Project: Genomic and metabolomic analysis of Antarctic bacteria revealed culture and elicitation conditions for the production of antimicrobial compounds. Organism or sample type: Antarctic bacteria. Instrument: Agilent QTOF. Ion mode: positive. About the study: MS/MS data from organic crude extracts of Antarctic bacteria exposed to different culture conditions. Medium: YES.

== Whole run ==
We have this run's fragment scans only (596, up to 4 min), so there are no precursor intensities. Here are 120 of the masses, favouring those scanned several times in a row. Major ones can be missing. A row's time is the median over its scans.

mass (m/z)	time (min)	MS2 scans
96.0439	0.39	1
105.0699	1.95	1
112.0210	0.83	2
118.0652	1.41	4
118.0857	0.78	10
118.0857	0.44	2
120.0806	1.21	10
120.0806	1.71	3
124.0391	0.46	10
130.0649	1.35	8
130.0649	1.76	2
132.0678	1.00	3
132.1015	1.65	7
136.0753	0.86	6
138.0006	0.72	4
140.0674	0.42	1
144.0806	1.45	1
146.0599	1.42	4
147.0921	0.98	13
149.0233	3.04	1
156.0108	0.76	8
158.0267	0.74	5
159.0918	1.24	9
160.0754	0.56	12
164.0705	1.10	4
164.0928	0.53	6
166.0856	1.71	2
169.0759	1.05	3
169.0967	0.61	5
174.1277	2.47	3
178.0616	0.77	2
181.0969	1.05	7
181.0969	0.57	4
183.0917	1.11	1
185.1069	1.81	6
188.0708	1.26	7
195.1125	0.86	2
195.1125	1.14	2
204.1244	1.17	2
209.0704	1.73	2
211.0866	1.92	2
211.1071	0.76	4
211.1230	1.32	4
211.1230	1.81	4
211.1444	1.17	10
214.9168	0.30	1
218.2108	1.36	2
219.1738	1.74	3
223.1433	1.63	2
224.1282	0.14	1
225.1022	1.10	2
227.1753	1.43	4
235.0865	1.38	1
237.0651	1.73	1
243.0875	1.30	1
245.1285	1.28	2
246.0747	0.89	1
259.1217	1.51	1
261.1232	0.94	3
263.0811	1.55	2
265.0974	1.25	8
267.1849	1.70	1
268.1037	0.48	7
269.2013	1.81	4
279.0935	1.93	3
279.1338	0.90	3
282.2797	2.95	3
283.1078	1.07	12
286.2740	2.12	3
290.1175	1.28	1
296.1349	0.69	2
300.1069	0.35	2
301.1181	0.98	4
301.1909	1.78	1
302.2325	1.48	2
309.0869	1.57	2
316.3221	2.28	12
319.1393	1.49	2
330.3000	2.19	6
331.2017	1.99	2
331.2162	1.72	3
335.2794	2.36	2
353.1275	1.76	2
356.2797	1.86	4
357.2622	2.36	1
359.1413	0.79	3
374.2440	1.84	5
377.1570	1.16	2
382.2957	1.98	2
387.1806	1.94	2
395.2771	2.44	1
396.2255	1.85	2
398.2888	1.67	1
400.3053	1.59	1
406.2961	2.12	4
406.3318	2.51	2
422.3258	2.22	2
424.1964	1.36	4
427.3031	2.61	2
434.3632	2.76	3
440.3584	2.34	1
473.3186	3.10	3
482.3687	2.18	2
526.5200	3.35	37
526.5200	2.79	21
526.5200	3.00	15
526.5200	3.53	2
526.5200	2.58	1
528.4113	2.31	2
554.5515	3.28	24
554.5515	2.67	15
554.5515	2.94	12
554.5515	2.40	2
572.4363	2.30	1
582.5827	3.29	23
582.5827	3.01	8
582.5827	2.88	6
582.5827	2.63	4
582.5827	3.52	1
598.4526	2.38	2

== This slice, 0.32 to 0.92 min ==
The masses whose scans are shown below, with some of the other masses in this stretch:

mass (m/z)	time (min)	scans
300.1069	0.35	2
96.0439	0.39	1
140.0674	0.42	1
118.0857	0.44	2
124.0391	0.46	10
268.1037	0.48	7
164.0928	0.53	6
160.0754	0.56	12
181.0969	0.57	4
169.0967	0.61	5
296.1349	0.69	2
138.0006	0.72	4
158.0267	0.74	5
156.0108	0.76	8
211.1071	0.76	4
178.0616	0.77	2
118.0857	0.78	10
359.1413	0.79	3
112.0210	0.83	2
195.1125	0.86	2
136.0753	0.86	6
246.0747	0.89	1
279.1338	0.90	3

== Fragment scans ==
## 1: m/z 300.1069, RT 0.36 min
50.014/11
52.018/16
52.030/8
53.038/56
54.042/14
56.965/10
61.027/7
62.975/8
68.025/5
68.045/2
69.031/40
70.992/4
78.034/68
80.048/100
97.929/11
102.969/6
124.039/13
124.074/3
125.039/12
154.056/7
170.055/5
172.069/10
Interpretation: By mass alone: 78.034 C5H4N+, 61.027 C2H5O2+, 52.018 C3H2N+.

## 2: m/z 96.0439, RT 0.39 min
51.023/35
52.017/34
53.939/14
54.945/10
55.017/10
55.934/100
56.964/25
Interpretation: Tentative composition C5H6NO+. Much of the strong signal is not assigned to this ion.

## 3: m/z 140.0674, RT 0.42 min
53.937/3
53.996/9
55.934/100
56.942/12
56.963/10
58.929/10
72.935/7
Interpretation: Composition C5H11NNaO2+; not identified further. This ion alone may not settle the call. Much of the strong signal is not assigned to this ion.

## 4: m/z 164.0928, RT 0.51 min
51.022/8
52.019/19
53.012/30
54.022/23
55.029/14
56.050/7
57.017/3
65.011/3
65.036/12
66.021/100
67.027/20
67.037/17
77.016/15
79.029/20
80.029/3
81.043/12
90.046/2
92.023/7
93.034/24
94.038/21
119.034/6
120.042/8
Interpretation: [M+H]+ of C7H9N5, probably 6-dimethylaminopurine, CN(C)c1ncnc2nc[nH]c12.
Peak formulas, by exact mass: 119.034: C5H3N4+ (C2H7N lost); 92.023: C4H2N3+ (C3H8N2 lost); 81.043: C4H5N2+ (C3H5N3 lost); 79.029: C4H3N2+ (C3H7N3 lost); 56.050: C3H6N+ (C4H4N4 lost); 55.029: C2H3N2+ (C5H7N3 lost); 53.012: C2HN2+ (C5H9N3 lost); 52.019: C3H2N+ (C4H8N4 lost); 51.022: C4H3+ (C3H7N5 lost)
Candidates for C7H9N5 [M+H]+, with the chance of each: 6-dimethylaminopurine, CN(C)c1ncnc2nc[nH]c12 0.84; none of these 0.16

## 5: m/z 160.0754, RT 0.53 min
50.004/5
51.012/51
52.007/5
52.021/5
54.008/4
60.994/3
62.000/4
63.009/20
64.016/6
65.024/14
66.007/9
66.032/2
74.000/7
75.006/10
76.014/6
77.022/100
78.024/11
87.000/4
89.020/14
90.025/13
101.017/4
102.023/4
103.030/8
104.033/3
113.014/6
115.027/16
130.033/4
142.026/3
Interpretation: Composition C10H10NO+; not identified further. This scan alone may not settle the call. Much of the strong signal is not assigned to this ion.

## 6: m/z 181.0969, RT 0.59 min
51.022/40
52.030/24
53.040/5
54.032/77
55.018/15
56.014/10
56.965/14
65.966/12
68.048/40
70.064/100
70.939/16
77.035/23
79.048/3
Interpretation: Tentative composition C9H13N2O2+.
Peak formulas, by exact mass: 70.064: C4H8N+ (C5H5NO2 lost); 68.048: C4H6N+ (C5H7NO2 lost); 56.014: C2H2NO+ (C7H11NO lost); 55.018: C3H3O+ (C6H10N2O lost); 54.032: C3H4N+ (C6H9NO2 lost); 53.040: C4H5+ (C5H8N2O2 lost); 51.022: C4H3+ (C5H10N2O2 lost)

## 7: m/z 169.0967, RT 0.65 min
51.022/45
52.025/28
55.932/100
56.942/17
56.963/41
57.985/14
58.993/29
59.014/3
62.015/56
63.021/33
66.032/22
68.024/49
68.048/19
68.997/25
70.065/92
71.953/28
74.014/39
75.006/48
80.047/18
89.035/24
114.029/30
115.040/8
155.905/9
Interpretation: Composition C8H13N2O2+; not identified further. This scan alone may not settle the call. Much of the strong signal is not assigned to this ion.

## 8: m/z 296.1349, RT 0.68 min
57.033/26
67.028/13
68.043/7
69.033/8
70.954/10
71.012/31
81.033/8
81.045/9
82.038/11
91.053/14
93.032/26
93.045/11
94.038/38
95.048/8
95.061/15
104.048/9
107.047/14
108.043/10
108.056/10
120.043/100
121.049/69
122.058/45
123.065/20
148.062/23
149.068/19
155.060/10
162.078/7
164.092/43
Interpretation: [M+H]+ of C12H17N5O4, probably N6,N6-Dimethyladenosine, CN(C)c1ncnc2c1ncn2C1OC(CO)C(O)C1O.
Peak formulas, by exact mass: 164.092: C7H10N5+ (C5H8O4 lost); 155.060: C10H7N2+; 148.062: C6H6N5+ (C6H12O4 lost); 104.048: C7H6N+ (C5H12N4O4 lost); 95.061: C5H7N2+; 93.045: C5H5N2+; 91.053: C7H7+; 81.045: C4H5N2+; 81.033: C5H5O+; 71.012: C3H3O2+; 69.033: C4H5O+; 67.028: C3H3N2+; 57.033: C3H5O+
Candidates for C12H17N5O4 [M+H]+, with the chance of each: N6,N6-Dimethyladenosine, CN(C)c1ncnc2c1ncn2C1OC(CO)C(O)C1O 0.75; none of these 0.25

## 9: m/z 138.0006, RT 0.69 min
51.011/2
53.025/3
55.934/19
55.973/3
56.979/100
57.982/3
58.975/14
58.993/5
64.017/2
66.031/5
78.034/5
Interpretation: Tentative composition C6H4NOS+.
Peak formulas, by exact mass: 78.034: C5H4N+ (COS lost); 56.979: C2HS+ (C4H3NO lost)
Candidates, with the chance of each: 2-ethynyl-1,3-thiazole-4-carbaldehyde, C#Cc1nc(C=O)cs1 as [M+H]+ 0.12; 2-ethenyl-1,3-thiazole-4-carboxylic acid, C=Cc1nc(C(=O)O)cs1 as [M+H-H2O]+ 0.11; none of these 0.77

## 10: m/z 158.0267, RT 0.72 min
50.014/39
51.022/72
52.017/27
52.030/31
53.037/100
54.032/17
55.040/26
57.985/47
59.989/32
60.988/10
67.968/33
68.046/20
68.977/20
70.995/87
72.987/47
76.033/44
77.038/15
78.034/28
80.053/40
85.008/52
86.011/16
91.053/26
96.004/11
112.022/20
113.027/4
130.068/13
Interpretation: C6H8NO2S+; most likely C6H7NO2S as [M+H]+. No structure assigned.
Peak formulas, by exact mass: 112.022: C5H6NS+ (CH2O2 lost); 78.034: C5H4N+ (CH4O2S lost); 70.995: C3H3S+ (C3H5NO2 lost); 59.989: CH2NS+ (C5H6O2 lost); 53.037: C4H5+ (C2H3NO2S lost); 52.017: C3H2N+ (C3H6O2S lost); 51.022: C4H3+ (C2H5NO2S lost)
Candidates for C6H7NO2S [M+H]+, with the chance of each: Benzenesulfonamide, NS(=O)(=O)c1ccccc1 0.08; 2-(5-methyl-1,2-thiazol-4-yl)acetic acid, Cc1sncc1CC(=O)O 0.05; 4,5-dihydrothiazepine-4-carboxylic acid, O=C(O)C1C=NSC=CC1 0.04; none of these 0.83

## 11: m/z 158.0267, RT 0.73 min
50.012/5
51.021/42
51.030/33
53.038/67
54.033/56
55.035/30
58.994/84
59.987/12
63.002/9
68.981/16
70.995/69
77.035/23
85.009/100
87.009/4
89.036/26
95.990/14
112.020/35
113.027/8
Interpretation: C6H8NO2S+; most likely C6H7NO2S as [M+H]+. No structure assigned.
Peak formulas, by exact mass: 112.020: C5H6NS+ (CH2O2 lost); 95.990: C4H2NS+ (C2H6O2 lost); 85.009: C4H5S+ (C2H3NO2 lost); 70.995: C3H3S+ (C3H5NO2 lost); 58.994: C2H3S+ (C4H5NO2 lost); 54.033: C3H4N+ (C3H4O2S lost); 53.038: C4H5+ (C2H3NO2S lost); 51.021: C4H3+ (C2H5NO2S lost)
Candidates for C6H7NO2S [M+H]+, with the chance of each: 2-(1-methylidene-1,3-thiazol-5-yl)acetic acid, C=S1C=NC=C1CC(=O)O 0.23; 2-(5-methyl-1,2-thiazol-4-yl)acetic acid, Cc1sncc1CC(=O)O 0.06; 2-(4-methyl-1,2-thiazol-5-yl)acetic acid, Cc1cnsc1CC(=O)O 0.05; Cc1ncsc1CC(=O)O 0.04; none of these 0.62

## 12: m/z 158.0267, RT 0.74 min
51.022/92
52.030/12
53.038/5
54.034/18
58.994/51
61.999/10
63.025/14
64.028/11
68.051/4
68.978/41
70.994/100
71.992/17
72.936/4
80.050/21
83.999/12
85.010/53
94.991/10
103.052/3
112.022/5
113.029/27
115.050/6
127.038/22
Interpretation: C6H8NO2S+; most likely C6H7NO2S as [M+H]+. No structure assigned.
Peak formulas, by exact mass: 112.022: C5H6NS+ (CH2O2 lost); 85.010: C4H5S+ (C2H3NO2 lost); 80.050: C5H6N+ (CH2O2S lost); 71.992: C2H2NS+ (C4H6O2 lost); 70.994: C3H3S+ (C3H5NO2 lost); 68.978: C3HS+ (C3H7NO2 lost); 68.051: C4H6N+ (C2H2O2S lost); 58.994: C2H3S+ (C4H5NO2 lost); 54.034: C3H4N+ (C3H4O2S lost); 53.038: C4H5+ (C2H3NO2S lost); 51.022: C4H3+ (C2H5NO2S lost)
Candidates for C6H7NO2S [M+H]+, with the chance of each: Cc1ncsc1CC(=O)O 0.18; 2-(5-methyl-1,2-thiazol-4-yl)acetic acid, Cc1sncc1CC(=O)O 0.06; 2-(4-aminothiophen-2-yl)acetic acid, Nc1csc(CC(=O)O)c1 0.04; none of these 0.72

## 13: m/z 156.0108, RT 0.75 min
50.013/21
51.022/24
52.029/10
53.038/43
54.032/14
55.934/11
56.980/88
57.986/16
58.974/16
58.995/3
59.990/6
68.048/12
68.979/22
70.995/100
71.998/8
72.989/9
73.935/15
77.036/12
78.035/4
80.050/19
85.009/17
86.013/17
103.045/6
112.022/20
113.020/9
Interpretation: Tentative composition C6H6NO2S+. This scan alone may not settle the call.
Peak formulas, by exact mass: 112.022: C5H6NS+ (CO2 lost); 85.009: C4H5S+ (C2HNO2 lost); 80.050: C5H6N+ (CO2S lost); 78.035: C5H4N+ (CH2O2S lost); 70.995: C3H3S+ (C3H3NO2 lost); 68.979: C3HS+ (C3H5NO2 lost); 68.048: C4H6N+ (C2O2S lost); 59.990: CH2NS+ (C5H4O2 lost); 56.980: C2HS+ (C4H5NO2 lost); 54.032: C3H4N+ (C3H2O2S lost); 53.038: C4H5+ (C2HNO2S lost); 51.022: C4H3+ (C2H3NO2S lost)

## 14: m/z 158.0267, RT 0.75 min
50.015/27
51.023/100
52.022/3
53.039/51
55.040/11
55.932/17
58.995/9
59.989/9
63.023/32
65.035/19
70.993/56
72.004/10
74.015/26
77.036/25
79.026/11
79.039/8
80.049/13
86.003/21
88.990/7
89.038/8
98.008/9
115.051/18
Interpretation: C6H8NO2S+; most likely C6H7NO2S as [M+H]+. No structure assigned.
Peak formulas, by exact mass: 80.049: C5H6N+ (CH2O2S lost); 63.023: C5H3+ (CH5NO2S lost); 59.989: CH2NS+ (C5H6O2 lost); 58.995: C2H3S+ (C4H5NO2 lost); 53.039: C4H5+ (C2H3NO2S lost); 51.023: C4H3+ (C2H5NO2S lost)
Candidates for C6H7NO2S [M+H]+, with the chance of each: Benzenesulfonamide, NS(=O)(=O)c1ccccc1 0.13; none of these 0.87

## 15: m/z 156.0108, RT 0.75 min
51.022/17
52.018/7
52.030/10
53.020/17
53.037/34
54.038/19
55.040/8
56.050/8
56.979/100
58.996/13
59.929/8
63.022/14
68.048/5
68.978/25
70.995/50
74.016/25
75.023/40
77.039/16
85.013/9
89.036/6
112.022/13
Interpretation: Tentative composition C6H6NO2S+.
Peak formulas, by exact mass: 112.022: C5H6NS+ (CO2 lost); 77.039: C6H5+ (HNO2S lost); 70.995: C3H3S+ (C3H3NO2 lost); 68.978: C3HS+ (C3H5NO2 lost); 68.048: C4H6N+ (C2O2S lost); 63.022: C5H3+ (CH3NO2S lost); 58.996: C2H3S+ (C4H3NO2 lost); 56.979: C2HS+ (C4H5NO2 lost); 56.050: C3H6N+ (C3O2S lost); 53.037: C4H5+ (C2HNO2S lost); 52.018: C3H2N+ (C3H4O2S lost); 51.022: C4H3+ (C2H3NO2S lost)

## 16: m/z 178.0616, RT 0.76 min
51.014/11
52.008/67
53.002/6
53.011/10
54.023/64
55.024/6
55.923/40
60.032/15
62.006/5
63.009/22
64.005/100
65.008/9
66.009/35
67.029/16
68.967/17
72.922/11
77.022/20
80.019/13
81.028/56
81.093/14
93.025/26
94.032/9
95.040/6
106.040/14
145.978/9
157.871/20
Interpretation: Tentative composition C8H8N3O2+. This scan alone may not settle the call. Much of the strong signal is not assigned to this ion.

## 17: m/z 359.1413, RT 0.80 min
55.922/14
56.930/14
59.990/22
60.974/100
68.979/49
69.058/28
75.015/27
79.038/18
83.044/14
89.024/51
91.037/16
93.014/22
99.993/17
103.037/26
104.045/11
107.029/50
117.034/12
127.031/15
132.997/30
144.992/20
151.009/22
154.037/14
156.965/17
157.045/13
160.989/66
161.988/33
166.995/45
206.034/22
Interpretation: By mass alone: 103.037 C4H7O3+, 91.037 C3H7O3+, 79.038 C2H7O3+.

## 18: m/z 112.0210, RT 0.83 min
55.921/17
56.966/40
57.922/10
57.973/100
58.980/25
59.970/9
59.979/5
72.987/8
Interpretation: Likely inorganic or metal-containing ion. This scan alone may not settle the call.

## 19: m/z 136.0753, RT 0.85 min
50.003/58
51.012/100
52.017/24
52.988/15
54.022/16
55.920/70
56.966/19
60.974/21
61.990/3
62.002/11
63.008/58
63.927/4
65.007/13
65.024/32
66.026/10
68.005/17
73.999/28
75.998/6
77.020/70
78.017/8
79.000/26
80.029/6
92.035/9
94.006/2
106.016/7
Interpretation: Tentative composition C8H10NO+. This scan alone may not settle the call. Much of the strong signal is not assigned to this ion.

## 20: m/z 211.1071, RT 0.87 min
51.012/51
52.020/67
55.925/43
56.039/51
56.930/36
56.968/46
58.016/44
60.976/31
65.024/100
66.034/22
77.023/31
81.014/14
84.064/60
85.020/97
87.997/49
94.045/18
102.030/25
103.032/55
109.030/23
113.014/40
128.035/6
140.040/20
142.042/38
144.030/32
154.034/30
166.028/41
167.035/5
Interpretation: Tentative composition C10H15N2O3+. This scan alone may not settle the call. Much of the strong signal is not assigned to this ion.

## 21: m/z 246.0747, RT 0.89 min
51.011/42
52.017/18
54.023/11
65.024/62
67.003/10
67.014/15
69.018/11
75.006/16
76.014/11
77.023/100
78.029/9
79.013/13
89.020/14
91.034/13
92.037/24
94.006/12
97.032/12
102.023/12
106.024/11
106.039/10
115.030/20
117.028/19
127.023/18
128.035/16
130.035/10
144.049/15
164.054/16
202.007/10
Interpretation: Tentative composition C13H12NO4+. This ion alone may not settle the call.
Peak formulas, by exact mass: 128.035: C5H6NO3+ (C8H6O lost); 77.023: C2H5O3+ (C11H7NO lost); 65.024: CH5O3+ (C12H7NO lost)

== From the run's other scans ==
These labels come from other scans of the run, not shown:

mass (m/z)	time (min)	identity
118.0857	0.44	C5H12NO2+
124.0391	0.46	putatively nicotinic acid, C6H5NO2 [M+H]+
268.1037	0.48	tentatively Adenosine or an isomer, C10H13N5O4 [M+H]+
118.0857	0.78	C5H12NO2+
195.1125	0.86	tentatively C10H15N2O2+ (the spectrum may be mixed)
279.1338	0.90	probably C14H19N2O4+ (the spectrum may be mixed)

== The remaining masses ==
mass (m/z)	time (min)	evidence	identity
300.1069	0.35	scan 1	unassigned
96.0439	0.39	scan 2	tentatively C5H6NO+ (the spectrum may be mixed)
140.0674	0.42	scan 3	probably C5H11NNaO2+ (the spectrum may be mixed)
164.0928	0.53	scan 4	likely 6-dimethylaminopurine, C7H9N5 [M+H]+
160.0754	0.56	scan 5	probably C10H10NO+ (the spectrum may be mixed)
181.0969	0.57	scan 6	tentatively C9H13N2O2+
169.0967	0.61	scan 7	probably C8H13N2O2+ (the spectrum may be mixed)
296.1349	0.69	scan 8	likely N6,N6-Dimethyladenosine, C12H17N5O4 [M+H]+
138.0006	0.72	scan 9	tentatively C6H4NOS+
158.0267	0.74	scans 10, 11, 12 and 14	probably C6H7NO2S [M+H]+
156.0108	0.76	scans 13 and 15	tentatively C6H6NO2S+
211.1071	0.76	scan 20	tentatively C10H15N2O3+ (the spectrum may be mixed)
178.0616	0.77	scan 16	tentatively C8H8N3O2+ (the spectrum may be mixed)
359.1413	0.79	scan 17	unassigned
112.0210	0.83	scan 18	probably an inorganic or metal-containing ion
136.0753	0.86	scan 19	tentatively C8H10NO+ (the spectrum may be mixed)
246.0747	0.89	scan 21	tentatively C13H12NO4+